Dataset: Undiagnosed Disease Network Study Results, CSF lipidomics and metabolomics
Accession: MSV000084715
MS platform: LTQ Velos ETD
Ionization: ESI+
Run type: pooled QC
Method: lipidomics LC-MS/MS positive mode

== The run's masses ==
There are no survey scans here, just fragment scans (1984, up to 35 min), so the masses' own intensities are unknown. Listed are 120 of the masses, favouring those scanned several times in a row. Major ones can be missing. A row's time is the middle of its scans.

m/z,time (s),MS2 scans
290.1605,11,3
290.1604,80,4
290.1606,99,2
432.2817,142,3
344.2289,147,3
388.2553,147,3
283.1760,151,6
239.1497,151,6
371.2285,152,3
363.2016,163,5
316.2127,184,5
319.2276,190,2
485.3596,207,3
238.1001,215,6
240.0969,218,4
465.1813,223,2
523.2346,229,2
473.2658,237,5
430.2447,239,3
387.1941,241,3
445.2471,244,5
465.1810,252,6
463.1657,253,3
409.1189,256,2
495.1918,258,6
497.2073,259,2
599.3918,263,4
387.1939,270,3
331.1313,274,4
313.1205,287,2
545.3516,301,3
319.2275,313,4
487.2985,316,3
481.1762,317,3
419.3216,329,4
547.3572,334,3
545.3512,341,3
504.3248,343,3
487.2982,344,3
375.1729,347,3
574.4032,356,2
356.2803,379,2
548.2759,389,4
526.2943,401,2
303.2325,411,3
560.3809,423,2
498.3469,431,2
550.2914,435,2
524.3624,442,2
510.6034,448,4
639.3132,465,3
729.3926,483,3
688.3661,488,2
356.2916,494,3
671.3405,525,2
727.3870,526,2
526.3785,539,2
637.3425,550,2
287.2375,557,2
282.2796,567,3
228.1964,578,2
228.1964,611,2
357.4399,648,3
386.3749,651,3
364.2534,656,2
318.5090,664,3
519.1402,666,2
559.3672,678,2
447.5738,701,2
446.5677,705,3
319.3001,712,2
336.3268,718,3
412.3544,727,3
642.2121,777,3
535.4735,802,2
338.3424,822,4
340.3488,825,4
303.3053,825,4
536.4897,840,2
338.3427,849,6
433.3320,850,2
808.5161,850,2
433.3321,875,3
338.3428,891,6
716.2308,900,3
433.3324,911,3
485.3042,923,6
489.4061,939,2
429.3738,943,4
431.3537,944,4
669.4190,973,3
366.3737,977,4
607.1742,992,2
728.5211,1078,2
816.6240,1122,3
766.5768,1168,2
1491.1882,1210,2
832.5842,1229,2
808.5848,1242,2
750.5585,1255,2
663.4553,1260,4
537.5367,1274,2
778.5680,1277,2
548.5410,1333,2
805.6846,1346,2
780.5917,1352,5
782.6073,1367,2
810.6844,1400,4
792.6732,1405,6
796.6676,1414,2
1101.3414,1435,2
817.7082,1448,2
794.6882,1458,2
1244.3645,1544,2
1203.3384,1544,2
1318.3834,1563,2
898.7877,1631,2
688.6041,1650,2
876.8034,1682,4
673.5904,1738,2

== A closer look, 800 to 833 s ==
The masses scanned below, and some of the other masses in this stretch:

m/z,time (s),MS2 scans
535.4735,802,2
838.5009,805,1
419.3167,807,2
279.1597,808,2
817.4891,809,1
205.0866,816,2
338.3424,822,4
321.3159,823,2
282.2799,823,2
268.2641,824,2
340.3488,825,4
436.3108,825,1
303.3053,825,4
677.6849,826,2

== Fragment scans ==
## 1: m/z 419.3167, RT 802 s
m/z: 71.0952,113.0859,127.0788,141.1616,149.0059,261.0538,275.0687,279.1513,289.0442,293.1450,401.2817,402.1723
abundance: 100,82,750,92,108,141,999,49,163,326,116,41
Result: Ion formula C26H43O4+; adduct and structure open. A better scan would help confirm this. Much of the strong signal is not assigned to this ion.

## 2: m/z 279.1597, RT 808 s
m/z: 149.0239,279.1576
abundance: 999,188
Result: [M+H]+ of C16H22O4; a weak lead is Dibutyl phthalate, CCCCOC(=O)c1ccccc1C(=O)OCCCC or something close to it. Class: Benzene and substituted derivatives.
Peak formulas, by exact mass: 279.1576 C16H23O4+ (precursor) | 149.0239 C8H5O3+

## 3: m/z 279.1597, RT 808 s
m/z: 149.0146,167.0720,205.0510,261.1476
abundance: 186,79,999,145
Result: Ion formula C16H23O4+; adduct and structure open. A better scan would help confirm this. Much of the strong signal is not assigned to this ion.

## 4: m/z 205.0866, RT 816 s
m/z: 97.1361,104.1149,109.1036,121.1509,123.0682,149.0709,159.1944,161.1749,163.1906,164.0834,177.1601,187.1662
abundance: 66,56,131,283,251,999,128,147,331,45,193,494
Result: Ion formula probably C12H13O3+. A better scan would help confirm this. Much of the strong signal is not assigned to this ion.

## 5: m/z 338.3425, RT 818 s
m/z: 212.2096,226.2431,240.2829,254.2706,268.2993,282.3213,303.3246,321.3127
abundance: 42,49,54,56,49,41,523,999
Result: Ion formula probably C22H44NO+.

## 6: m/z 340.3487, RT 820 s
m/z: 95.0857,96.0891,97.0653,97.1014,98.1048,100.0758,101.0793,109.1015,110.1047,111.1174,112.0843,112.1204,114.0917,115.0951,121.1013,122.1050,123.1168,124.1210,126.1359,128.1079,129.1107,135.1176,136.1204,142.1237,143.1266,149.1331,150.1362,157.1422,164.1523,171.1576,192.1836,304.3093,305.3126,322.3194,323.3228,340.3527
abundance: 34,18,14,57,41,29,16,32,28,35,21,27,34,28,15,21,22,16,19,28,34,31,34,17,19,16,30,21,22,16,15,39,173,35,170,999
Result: Mass differences fit NH3 to 323.3228, H2O + NH3 to 305.3126. Fragments with one fitting formula: 135.1176 C10H15+, 128.1079 C7H14NO+, 123.1168 C9H15+, 121.1013 C9H13+, 114.0917 C6H12NO+, 111.1174 C8H15+, 109.1015 C8H13+, 100.0758 C5H10NO+, 97.1014 C7H13+, 97.0653 C6H9O+, 95.0857 C7H11+.

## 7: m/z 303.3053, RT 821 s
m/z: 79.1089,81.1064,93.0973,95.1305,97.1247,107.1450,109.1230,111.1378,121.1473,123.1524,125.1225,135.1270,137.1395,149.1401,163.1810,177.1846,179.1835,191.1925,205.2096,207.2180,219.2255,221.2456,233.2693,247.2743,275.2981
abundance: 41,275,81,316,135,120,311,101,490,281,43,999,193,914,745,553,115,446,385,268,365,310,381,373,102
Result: Ion formula C22H39+; adduct and structure open. A better scan would help confirm this.

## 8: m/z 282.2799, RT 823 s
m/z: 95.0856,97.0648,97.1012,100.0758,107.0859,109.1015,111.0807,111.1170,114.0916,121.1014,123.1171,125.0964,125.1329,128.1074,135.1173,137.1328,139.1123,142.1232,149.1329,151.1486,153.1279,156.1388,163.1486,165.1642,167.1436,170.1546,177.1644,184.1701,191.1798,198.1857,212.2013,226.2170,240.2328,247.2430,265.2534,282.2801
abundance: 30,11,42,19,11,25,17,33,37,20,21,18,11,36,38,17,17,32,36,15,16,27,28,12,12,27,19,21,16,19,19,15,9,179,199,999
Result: A weak lead: FA 18:1 amide, C18H35NO, [M+H]+.
Peak formulas, by exact mass: 282.2801 C18H36NO+ (precursor) | 265.2534 C18H33O+ (NH3 lost) | 247.2430 C18H31+ (H2O + NH3 lost) | 240.2328 C15H30NO+ (C3H6 lost) | 226.2170 C14H28NO+ (C4H8 lost) | 212.2013 C13H26NO+ (C5H10 lost) | 198.1857 C12H24NO+ (C6H12 lost) | 184.1701 C11H22NO+ (C7H14 lost) | 170.1546 C10H20NO+ | 167.1436 C11H19O+ | 165.1642 C12H21+ | 156.1388 C9H18NO+ | 153.1279 C10H17O+ | 151.1486 C11H19+ | 149.1329 C11H17+ | 142.1232 C8H16NO+ | 139.1123 C9H15O+ | 137.1328 C10H17+ | 135.1173 C10H15+ | 128.1074 C7H14NO+ | 125.1329 C9H17+ | 125.0964 C8H13O+ | 123.1171 C9H15+ | 121.1014 C9H13+ | 114.0916 C6H12NO+ | 111.1170 C8H15+ | 111.0807 C7H11O+ | 109.1015 C8H13+ | 107.0859 C8H11+ | 100.0758 C5H10NO+ | 97.1012 C7H13+ | 97.0648 C6H9O+ | 95.0856 C7H11+

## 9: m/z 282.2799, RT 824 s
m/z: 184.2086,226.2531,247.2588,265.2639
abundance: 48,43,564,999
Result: Ion formula probably C18H36NO+. Much of the strong signal is not assigned to this ion.

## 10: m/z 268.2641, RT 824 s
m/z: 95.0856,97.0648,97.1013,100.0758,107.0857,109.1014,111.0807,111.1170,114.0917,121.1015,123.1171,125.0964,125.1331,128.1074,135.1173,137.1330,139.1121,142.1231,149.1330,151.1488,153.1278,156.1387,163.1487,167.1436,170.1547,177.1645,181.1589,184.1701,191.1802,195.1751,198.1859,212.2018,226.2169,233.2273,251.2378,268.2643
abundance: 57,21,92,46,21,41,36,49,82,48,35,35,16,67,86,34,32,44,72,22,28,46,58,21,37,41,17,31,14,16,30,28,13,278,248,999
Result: Likely the lipid FA 17:1 amide (C17H33NO, [M+H]+).
Peak formulas, by exact mass: 268.2643 C17H34NO+ (precursor) | 251.2378 C17H31O+ (NH3 lost) | 233.2273 C17H29+ (H2O + NH3 lost) | 226.2169 C14H28NO+ (C3H6 lost) | 212.2018 C13H26NO+ (C4H8 lost) | 198.1859 C12H24NO+ (C5H10 lost) | 195.1751 C13H23O+ (C4H11N lost) | 191.1802 C14H23+ | 184.1701 C11H22NO+ (C6H12 lost) | 181.1589 C12H21O+ (C5H13N lost) | 170.1547 C10H20NO+ (C7H14 lost) | 167.1436 C11H19O+ | 156.1387 C9H18NO+ | 153.1278 C10H17O+ | 151.1488 C11H19+ | 142.1231 C8H16NO+ | 139.1121 C9H15O+ | 137.1330 C10H17+ | 135.1173 C10H15+ | 128.1074 C7H14NO+ | 125.1331 C9H17+ | 125.0964 C8H13O+ | 123.1171 C9H15+ | 121.1015 C9H13+ | 114.0917 C6H12NO+ | 111.1170 C8H15+ | 111.0807 C7H11O+ | 109.1014 C8H13+ | 107.0857 C8H11+ | 100.0758 C5H10NO+ | 97.1013 C7H13+ | 97.0648 C6H9O+ | 95.0856 C7H11+

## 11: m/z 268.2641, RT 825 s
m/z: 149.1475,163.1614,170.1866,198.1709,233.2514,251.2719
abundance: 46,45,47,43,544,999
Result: Ion formula C17H34NO+; adduct and structure open. A better scan would help confirm this. Much of the strong signal is not assigned to this ion.

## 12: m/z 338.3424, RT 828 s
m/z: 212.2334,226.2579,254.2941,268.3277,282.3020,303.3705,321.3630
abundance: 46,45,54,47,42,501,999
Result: Ion formula C22H44NO+; adduct and structure open. A better scan would help confirm this. Much of the strong signal is not assigned to this ion.

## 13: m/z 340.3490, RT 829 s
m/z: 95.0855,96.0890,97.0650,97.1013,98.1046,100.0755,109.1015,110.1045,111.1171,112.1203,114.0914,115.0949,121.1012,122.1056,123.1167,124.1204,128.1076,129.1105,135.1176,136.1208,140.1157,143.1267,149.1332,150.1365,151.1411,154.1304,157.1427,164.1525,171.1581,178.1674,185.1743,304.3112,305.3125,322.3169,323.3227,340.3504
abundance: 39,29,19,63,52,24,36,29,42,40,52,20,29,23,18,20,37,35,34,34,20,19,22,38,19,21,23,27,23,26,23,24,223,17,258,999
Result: Mass differences fit NH3 to 323.3227, H2O + NH3 to 305.3125. Fragments with one fitting formula: 135.1176 C10H15+, 128.1076 C7H14NO+, 123.1167 C9H15+, 121.1012 C9H13+, 114.0914 C6H12NO+, 111.1171 C8H15+, 109.1015 C8H13+, 100.0755 C5H10NO+, 97.1013 C7H13+, 97.0650 C6H9O+, 95.0855 C7H11+.

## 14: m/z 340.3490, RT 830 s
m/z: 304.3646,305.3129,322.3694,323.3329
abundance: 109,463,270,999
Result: Ion formula probably C22H44NO+. What was isolated is the M+2 isotope of that ion.

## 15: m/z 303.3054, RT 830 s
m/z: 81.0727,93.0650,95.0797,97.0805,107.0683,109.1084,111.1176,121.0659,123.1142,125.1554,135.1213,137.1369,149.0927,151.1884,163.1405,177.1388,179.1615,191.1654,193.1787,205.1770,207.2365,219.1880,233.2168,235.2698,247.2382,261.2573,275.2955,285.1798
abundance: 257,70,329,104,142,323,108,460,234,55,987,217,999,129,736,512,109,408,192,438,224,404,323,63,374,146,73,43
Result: Ion formula C22H39+; adduct and structure open. A better scan would help confirm this.

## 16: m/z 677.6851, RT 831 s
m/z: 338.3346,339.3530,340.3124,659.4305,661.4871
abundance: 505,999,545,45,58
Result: Ion formula probably C44H87N2O2+. What was isolated is the M+2 isotope of that ion.

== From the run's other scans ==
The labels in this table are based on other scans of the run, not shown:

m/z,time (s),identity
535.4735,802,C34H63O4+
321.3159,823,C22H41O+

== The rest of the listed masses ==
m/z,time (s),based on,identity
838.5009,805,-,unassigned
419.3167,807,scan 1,probably C26H43O4+ (the spectrum may be mixed)
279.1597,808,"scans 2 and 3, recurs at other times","tentatively Dibutyl phthalate or an isomer, C16H22O4 [M+H]+, usually a lab contaminant (perhaps background, or a peak's tail)"
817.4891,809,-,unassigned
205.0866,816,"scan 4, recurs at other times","tentatively C12H13O3+ (the spectrum may be mixed) (perhaps background, or a peak's tail)"
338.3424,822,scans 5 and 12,tentatively C22H44NO+
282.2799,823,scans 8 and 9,"tentatively FA 18:1 amide, C18H35NO [M+H]+, usually a lab contaminant"
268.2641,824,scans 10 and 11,"likely FA 17:1 amide, C17H33NO [M+H]+, usually a lab contaminant"
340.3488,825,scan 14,perhaps an isotope peak of C22H44NO+
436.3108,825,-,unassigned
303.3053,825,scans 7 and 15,probably C22H39+
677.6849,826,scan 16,perhaps an isotope peak of C44H87N2O2+